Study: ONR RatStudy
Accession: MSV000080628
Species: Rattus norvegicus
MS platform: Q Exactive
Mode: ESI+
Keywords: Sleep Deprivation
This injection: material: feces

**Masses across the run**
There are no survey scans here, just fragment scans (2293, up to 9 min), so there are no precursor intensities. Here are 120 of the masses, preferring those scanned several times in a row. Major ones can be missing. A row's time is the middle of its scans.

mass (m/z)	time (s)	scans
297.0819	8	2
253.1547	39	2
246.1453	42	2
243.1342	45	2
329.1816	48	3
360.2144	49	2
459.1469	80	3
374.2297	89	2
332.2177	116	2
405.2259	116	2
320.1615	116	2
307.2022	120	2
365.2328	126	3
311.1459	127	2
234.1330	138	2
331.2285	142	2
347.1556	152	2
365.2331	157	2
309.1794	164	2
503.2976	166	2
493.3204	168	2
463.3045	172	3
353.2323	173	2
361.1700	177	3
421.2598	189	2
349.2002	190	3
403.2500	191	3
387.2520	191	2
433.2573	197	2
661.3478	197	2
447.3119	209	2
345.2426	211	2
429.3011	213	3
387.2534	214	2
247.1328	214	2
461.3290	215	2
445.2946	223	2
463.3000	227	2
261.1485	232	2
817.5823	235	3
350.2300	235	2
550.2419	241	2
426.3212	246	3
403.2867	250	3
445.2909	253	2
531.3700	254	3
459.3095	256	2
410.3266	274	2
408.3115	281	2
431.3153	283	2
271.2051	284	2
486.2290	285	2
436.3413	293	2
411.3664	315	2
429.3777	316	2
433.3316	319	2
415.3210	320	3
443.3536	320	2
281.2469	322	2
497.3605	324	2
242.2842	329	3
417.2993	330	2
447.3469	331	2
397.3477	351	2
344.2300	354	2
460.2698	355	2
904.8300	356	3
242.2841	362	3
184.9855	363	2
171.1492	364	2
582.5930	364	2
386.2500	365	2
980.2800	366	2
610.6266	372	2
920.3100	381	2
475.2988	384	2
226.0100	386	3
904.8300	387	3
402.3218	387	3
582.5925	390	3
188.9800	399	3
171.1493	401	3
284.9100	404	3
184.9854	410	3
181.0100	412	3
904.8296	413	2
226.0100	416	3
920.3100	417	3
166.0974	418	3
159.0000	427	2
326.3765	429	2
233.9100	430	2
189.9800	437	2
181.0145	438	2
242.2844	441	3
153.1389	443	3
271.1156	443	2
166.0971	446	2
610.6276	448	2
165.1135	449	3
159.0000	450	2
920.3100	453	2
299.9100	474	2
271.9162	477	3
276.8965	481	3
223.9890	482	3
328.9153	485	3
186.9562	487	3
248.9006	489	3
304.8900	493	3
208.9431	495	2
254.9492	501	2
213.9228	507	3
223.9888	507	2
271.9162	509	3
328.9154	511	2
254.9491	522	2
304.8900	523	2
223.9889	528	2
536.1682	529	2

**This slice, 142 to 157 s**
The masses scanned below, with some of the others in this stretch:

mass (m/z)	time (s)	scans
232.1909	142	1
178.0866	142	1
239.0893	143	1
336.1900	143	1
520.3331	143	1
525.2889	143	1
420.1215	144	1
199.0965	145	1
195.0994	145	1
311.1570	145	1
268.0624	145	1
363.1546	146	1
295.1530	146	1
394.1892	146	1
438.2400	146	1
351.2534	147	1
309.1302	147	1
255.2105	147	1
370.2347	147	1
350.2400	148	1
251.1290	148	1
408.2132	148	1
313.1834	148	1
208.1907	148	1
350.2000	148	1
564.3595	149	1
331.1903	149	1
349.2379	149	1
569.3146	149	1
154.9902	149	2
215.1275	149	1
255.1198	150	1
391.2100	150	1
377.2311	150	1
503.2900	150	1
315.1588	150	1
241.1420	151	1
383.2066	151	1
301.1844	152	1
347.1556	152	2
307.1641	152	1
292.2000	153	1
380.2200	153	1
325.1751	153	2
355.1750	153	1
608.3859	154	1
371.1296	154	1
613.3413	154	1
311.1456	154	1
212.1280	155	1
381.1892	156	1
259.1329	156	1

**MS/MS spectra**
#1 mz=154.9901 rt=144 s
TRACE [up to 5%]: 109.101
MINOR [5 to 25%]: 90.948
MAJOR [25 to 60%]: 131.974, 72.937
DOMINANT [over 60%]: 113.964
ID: Likely inorganic or metal-containing ion.

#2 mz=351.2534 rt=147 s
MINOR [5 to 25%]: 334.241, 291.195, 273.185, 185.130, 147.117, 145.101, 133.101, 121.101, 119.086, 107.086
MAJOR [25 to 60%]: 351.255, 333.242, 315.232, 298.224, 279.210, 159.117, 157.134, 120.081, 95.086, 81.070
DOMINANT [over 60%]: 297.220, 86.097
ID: Mass differences fit H2O to 333.242, 2 H2O to 315.232, 3 H2O to 297.220. Fragments with one fitting formula: 159.117 C12H15+, 147.117 C11H15+, 145.101 C11H13+, 133.101 C10H13+, 120.081 C8H10N+, 119.086 C9H11+, 107.086 C8H11+, 95.086 C7H11+, 86.097 C5H12N+, 81.070 C6H9+.

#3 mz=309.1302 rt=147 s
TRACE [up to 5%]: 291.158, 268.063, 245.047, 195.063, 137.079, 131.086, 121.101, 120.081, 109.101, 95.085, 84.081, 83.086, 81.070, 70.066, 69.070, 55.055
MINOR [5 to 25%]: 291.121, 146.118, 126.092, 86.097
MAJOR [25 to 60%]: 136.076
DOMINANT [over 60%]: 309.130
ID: Mass differences fit H2O to 291.121. Fragments with one fitting formula: 131.086 C10H11+, 120.081 C8H10N+, 109.101 C8H13+, 95.085 C7H11+, 86.097 C5H12N+, 84.081 C5H10N+, 83.086 C6H11+, 81.070 C6H9+, 70.066 C4H8N+, 69.070 C5H9+, 55.055 C4H7+. Candidate ion formulas, none certain: C11H21N2O8+ 0.49; C12H25N2O3S2+ 0.11.

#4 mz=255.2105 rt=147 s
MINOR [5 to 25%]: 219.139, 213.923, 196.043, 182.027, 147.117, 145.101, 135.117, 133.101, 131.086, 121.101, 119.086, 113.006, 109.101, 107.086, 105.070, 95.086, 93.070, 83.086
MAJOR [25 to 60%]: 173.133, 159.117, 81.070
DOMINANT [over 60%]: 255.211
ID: Tentative composition C19H27+.
Fragment ions:
m/z 81.070 C6H9+
m/z 83.086 C6H11+
m/z 93.070 C7H9+
m/z 95.086 C7H11+
m/z 105.070 C8H9+
m/z 107.086 C8H11+
m/z 109.101 C8H13+
m/z 119.086 C9H11+
m/z 131.086 C10H11+
m/z 133.101 C10H13+
m/z 135.117 C10H15+
m/z 145.101 C11H13+
m/z 147.117 C11H15+
m/z 159.117 C12H15+
m/z 173.133 C13H17+
m/z 255.211 precursor

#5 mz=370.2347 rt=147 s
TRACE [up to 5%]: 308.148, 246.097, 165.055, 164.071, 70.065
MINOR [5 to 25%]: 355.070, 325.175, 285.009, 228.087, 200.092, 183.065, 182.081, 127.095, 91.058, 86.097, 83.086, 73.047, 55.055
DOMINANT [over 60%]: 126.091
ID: Fragments with one fitting formula: 86.097 C5H12N+, 83.086 C6H11+, 55.055 C4H7+.

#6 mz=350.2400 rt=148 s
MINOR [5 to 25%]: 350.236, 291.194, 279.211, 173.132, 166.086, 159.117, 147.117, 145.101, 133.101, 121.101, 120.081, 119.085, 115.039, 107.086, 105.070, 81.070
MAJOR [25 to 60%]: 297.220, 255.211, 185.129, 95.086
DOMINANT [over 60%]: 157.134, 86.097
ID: Fragments with one fitting formula: 147.117 C11H15+, 145.101 C11H13+, 133.101 C10H13+, 120.081 C8H10N+, 119.085 C9H11+, 115.039 C5H7O3+, 107.086 C8H11+, 105.070 C8H9+, 95.086 C7H11+, 86.097 C5H12N+, 81.070 C6H9+.

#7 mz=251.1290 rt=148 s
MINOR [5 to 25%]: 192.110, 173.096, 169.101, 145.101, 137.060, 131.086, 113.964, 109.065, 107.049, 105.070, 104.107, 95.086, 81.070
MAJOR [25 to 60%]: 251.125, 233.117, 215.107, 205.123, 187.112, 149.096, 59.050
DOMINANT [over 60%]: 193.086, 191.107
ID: C14H19O4+; most likely C14H18O4 as [M+H]+. No structure assigned.
Fragment ions:
m/z 59.050 C3H7O+
m/z 81.070 C6H9+
m/z 95.086 C7H11+
m/z 105.070 C8H9+
m/z 107.049 C7H7O+
m/z 109.065 C7H9O+
m/z 131.086 C10H11+
m/z 137.060 C8H9O2+
m/z 145.101 C11H13+
m/z 149.096 C10H13O+
m/z 169.101 C13H13+
m/z 173.096 C12H13O+
m/z 187.112 C13H15O+
m/z 191.107 C12H15O2+
m/z 193.086 C11H13O3+
m/z 205.123 C13H17O2+
m/z 215.107 C14H15O2+
m/z 233.117 C14H17O3+
m/z 251.125 precursor

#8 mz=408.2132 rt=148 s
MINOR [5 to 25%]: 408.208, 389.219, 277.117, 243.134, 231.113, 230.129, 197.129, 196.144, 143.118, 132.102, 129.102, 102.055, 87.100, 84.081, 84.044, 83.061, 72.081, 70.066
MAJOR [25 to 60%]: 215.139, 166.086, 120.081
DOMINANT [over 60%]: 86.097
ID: Tentatively Ile-Glu-Phe, CCC(C)C(N)C(=O)NC(CCC(=O)O)C(=O)NC(Cc1ccccc1)C(=O)O or a related isomer (C20H29N3O6, [M+H]+).
Fragment ions:
m/z 70.066 C4H8N+
m/z 72.081 C4H10N+
m/z 83.061 C4H7N2+
m/z 84.044 C4H6NO+
m/z 84.081 C5H10N+
m/z 86.097 C5H12N+
m/z 102.055 C4H8NO2+
m/z 120.081 C8H10N+
m/z 129.102 C6H13N2O+
m/z 132.102 C6H14NO2+
m/z 143.118 C7H15N2O+
m/z 166.086 C9H12NO2+
m/z 196.144 C10H18N3O+
m/z 197.129 C10H17N2O2+
m/z 215.139 C10H19N2O3+
m/z 230.129 C13H16N3O+
m/z 231.113 C13H15N2O2+
m/z 243.134 C11H19N2O4+
m/z 277.117 C14H17N2O4+
Chance of each structure for C20H29N3O6 [M+H]+:
Ile-Glu-Phe, CCC(C)C(N)C(=O)NC(CCC(=O)O)C(=O)NC(Cc1ccccc1)C(=O)O: 34%
Leu-Glu-Phe, CC(C)CC(N)C(=O)NC(CCC(=O)O)C(=O)NC(Cc1ccccc1)C(=O)O: 9%
Glu-Ile-Phe, CCC(C)C(NC(=O)C(N)CCC(=O)O)C(=O)NC(Cc1ccccc1)C(=O)O: 4%
not listed: 53%

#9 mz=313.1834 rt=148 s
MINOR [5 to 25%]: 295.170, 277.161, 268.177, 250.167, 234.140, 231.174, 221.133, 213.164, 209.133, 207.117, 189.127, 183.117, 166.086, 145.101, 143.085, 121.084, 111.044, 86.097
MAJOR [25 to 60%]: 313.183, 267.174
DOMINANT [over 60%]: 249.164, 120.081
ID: Fragments with one fitting formula: 86.097 C5H12N+.

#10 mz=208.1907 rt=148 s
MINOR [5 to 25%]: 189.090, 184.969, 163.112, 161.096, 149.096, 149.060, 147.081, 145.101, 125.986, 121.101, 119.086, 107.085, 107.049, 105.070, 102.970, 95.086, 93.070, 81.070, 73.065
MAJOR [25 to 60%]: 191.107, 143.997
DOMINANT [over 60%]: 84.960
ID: Tentative composition C10H26NO3+. This spectrum alone may not be enough to confirm it. Some main peaks are unassigned, so the spectrum may be mixed.

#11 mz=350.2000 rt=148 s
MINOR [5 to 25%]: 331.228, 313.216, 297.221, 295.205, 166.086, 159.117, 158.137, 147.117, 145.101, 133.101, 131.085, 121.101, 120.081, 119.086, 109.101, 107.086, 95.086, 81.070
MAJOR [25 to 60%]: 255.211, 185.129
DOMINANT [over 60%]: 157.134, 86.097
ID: Fragments with one fitting formula: 159.117 C12H15+, 147.117 C11H15+, 145.101 C11H13+, 133.101 C10H13+, 131.085 C10H11+, 120.081 C8H10N+, 119.086 C9H11+, 109.101 C8H13+, 107.086 C8H11+, 95.086 C7H11+, 86.097 C5H12N+, 81.070 C6H9+.

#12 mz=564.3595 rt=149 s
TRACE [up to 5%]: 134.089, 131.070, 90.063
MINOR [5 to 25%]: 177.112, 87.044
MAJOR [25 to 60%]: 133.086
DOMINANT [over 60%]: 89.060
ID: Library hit: dodecaethylene glycol; C24H50O13; [M+NH4]+; C(CO)OCCOCCOCCOCCOCCOCCOCCOCCOCCOCCOCCO.
Fragment ions:
m/z 87.044 C4H7O2+
m/z 89.060 C4H9O2+ (*CCOCCO)
m/z 131.070 C6H11O3+
m/z 133.086 C6H13O3+ (*CCOCCOCCO)
m/z 177.112 C8H17O4+ (*CCOCCOCCOCCO)

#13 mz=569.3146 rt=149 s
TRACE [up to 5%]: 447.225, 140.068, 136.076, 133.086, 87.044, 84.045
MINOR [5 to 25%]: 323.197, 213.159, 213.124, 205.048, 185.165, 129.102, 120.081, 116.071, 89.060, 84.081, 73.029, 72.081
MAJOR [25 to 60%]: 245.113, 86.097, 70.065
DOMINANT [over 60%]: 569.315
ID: Appears at about the same time as scan 12, and together they fit one molecule, C24H50O13, as [M+NH4]+ there and [M+Na]+ here. Without that clue: Fragments with one fitting formula: 120.081 C8H10N+, 116.071 C5H10NO2+, 89.060 C4H9O2+, 87.044 C4H7O2+, 86.097 C5H12N+, 84.081 C5H10N+, 84.045 C4H6NO+, 73.029 C3H5O2+, 72.081 C4H10N+, 70.065 C4H8N+.

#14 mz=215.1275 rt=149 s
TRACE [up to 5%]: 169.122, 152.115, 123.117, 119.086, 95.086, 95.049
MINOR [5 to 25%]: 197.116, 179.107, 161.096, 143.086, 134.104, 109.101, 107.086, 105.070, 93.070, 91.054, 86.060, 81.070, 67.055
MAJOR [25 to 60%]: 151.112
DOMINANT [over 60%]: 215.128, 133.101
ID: Tentatively the lipid FA 11:2;O2 (C11H18O4, [M+H]+).
Fragment ions:
m/z 67.055 C5H7+
m/z 81.070 C6H9+
m/z 91.054 C7H7+
m/z 93.070 C7H9+
m/z 95.049 C6H7O+
m/z 105.070 C8H9+
m/z 107.086 C8H11+
m/z 109.101 C8H13+
m/z 119.086 C9H11+
m/z 123.117 C9H15+
m/z 133.101 C10H13+
m/z 143.086 C11H11+
m/z 151.112 C10H15O+
m/z 161.096 C11H13O+
m/z 169.122 C10H17O2+
m/z 179.107 C11H15O2+
m/z 197.116 C11H17O3+
m/z 215.128 precursor

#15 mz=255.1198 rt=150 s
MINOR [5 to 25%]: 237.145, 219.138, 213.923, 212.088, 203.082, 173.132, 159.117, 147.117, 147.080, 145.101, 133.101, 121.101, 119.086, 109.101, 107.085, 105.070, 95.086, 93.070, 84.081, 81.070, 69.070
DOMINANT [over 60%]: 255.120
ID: Fragments with one fitting formula: 145.101 C11H13+, 119.086 C9H11+, 109.101 C8H13+, 105.070 C8H9+, 95.086 C7H11+, 93.070 C7H9+, 84.081 C5H10N+, 81.070 C6H9+, 69.070 C5H9+.

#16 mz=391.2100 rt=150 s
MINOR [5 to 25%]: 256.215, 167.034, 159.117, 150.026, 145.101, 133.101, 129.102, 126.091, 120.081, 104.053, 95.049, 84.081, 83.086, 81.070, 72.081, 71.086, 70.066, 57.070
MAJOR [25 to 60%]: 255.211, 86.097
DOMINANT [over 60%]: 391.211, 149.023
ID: Fragments with one fitting formula: 159.117 C12H15+, 145.101 C11H13+, 133.101 C10H13+, 120.081 C8H10N+, 86.097 C5H12N+, 84.081 C5H10N+, 83.086 C6H11+, 81.070 C6H9+, 72.081 C4H10N+, 71.086 C5H11+, 70.066 C4H8N+, 57.070 C4H9+.

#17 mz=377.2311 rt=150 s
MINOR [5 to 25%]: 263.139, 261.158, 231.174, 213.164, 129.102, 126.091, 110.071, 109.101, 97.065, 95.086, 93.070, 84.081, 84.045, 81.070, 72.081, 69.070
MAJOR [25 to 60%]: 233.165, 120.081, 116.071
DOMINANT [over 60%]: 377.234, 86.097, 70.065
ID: Mass differences fit C6H10O4 to 231.174. Fragments with one fitting formula: 120.081 C8H10N+, 116.071 C5H10NO2+, 109.101 C8H13+, 95.086 C7H11+, 93.070 C7H9+, 86.097 C5H12N+, 84.081 C5H10N+, 84.045 C4H6NO+, 81.070 C6H9+, 72.081 C4H10N+, 70.065 C4H8N+, 69.070 C5H9+.

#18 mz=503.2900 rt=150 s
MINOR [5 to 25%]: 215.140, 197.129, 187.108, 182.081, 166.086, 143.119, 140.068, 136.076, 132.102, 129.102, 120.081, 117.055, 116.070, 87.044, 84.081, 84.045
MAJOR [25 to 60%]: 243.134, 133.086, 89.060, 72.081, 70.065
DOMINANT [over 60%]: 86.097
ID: Fragments with one fitting formula: 143.119 C7H15N2O+, 120.081 C8H10N+, 117.055 C5H9O3+, 116.070 C5H10NO2+, 89.060 C4H9O2+, 87.044 C4H7O2+, 86.097 C5H12N+, 84.081 C5H10N+, 84.045 C4H6NO+, 72.081 C4H10N+, 70.065 C4H8N+.

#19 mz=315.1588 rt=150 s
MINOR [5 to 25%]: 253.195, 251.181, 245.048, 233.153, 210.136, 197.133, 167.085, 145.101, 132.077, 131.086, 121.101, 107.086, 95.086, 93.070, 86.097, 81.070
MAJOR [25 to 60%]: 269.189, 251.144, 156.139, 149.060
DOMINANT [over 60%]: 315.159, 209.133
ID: Mass differences fit CH2O2 + H2O to 251.144. Fragments with one fitting formula: 145.101 C11H13+, 131.086 C10H11+, 107.086 C8H11+, 95.086 C7H11+, 93.070 C7H9+, 86.097 C5H12N+, 81.070 C6H9+.

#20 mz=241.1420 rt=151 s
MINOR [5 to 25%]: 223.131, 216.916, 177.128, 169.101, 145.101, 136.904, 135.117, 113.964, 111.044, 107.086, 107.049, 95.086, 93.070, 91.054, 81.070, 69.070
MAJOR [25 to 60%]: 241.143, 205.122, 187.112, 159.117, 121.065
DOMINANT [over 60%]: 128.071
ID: Mass differences fit H2O to 223.131. Fragments with one fitting formula: 135.117 C10H15+, 107.086 C8H11+, 95.086 C7H11+, 93.070 C7H9+, 91.054 C7H7+, 81.070 C6H9+, 69.070 C5H9+.

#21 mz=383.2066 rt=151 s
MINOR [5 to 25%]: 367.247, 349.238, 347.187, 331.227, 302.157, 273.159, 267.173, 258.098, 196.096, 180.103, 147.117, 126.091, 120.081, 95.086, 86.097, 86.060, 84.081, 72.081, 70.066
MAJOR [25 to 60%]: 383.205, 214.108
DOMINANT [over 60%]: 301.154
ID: Fragments with one fitting formula: 147.117 C11H15+, 120.081 C8H10N+, 95.086 C7H11+, 86.097 C5H12N+, 86.060 C4H8NO+, 84.081 C5H10N+, 72.081 C4H10N+, 70.066 C4H8N+. Candidate ion formulas, none certain: C21H27N4O3+ 0.08.

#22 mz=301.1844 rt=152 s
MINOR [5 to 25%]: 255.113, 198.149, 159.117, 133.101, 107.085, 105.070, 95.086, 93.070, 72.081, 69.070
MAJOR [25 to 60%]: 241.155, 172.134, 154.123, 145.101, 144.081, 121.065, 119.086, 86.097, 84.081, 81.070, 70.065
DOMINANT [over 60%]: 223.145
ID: Fragments with one fitting formula: 107.085 C8H11+, 95.086 C7H11+, 93.070 C7H9+, 86.097 C5H12N+, 84.081 C5H10N+, 81.070 C6H9+, 72.081 C4H10N+, 70.065 C4H8N+, 69.070 C5H9+.

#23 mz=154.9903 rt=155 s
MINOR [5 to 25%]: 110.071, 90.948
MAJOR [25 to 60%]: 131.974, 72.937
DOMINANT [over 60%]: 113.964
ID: Likely inorganic or metal-containing ion.

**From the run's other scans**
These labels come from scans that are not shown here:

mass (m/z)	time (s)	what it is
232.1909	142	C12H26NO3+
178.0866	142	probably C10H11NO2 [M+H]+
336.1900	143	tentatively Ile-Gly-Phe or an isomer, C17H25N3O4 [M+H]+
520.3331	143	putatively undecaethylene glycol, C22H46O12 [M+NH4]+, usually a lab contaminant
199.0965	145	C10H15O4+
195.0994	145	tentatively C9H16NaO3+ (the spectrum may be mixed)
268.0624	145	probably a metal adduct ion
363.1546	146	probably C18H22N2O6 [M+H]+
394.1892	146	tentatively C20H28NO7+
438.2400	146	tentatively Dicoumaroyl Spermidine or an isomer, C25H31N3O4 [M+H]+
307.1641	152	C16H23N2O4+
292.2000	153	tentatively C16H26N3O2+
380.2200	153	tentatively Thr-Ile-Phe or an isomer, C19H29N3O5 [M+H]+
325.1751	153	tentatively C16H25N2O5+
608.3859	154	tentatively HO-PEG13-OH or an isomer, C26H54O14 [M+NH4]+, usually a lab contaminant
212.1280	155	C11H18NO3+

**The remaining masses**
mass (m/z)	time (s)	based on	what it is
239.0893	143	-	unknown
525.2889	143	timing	probably [M+Na]+ of the molecule that gives 520.3331 (putatively undecaethylene glycol), usually a lab contaminant
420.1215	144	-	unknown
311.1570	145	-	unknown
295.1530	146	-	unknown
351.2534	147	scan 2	unknown
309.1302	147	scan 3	unknown
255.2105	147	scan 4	tentatively C19H27+
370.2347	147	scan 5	unknown
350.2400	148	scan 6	unknown
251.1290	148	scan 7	probably C14H18O4 [M+H]+
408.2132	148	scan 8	tentatively Ile-Glu-Phe or an isomer, C20H29N3O6 [M+H]+
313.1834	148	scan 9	unknown
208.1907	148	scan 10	tentatively C10H26NO3+ (the spectrum may be mixed)
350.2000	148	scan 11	unknown
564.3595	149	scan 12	putatively dodecaethylene glycol, C24H50O13 [M+NH4]+, usually a lab contaminant
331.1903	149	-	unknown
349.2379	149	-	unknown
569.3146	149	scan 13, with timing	probably [M+Na]+ of the molecule that gives 564.3595 (putatively dodecaethylene glycol), usually a lab contaminant
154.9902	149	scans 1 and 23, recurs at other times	probably an inorganic or metal-containing ion (perhaps background, or a peak's tail)
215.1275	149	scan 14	tentatively FA 11:2;O2, C11H18O4 [M+H]+
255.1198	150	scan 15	unknown
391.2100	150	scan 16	unknown
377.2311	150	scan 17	unknown
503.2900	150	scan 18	unknown
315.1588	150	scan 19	unknown
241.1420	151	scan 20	unknown
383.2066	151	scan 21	unknown
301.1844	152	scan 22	unknown
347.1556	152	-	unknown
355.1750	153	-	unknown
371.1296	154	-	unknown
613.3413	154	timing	probably [M+Na]+ of the molecule that gives 608.3859 (tentatively HO-PEG13-OH or an isomer), usually a lab contaminant
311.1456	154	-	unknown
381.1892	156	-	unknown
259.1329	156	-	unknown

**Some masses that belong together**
- At 143 s, 2 masses probably come from one molecule, putatively undecaethylene glycol (C22H46O12), usually a lab contaminant: 520.3331 [M+NH4]+ and 525.2889 [M+Na]+.
- At 149 s, 2 masses probably come from one molecule, putatively dodecaethylene glycol (C24H50O13), usually a lab contaminant: 564.3595 [M+NH4]+ and 569.3146 [M+Na]+.
- At 154 s, 2 masses probably come from one molecule, tentatively HO-PEG13-OH or an isomer (C26H54O14), usually a lab contaminant: 608.3859 [M+NH4]+ and 613.3413 [M+Na]+.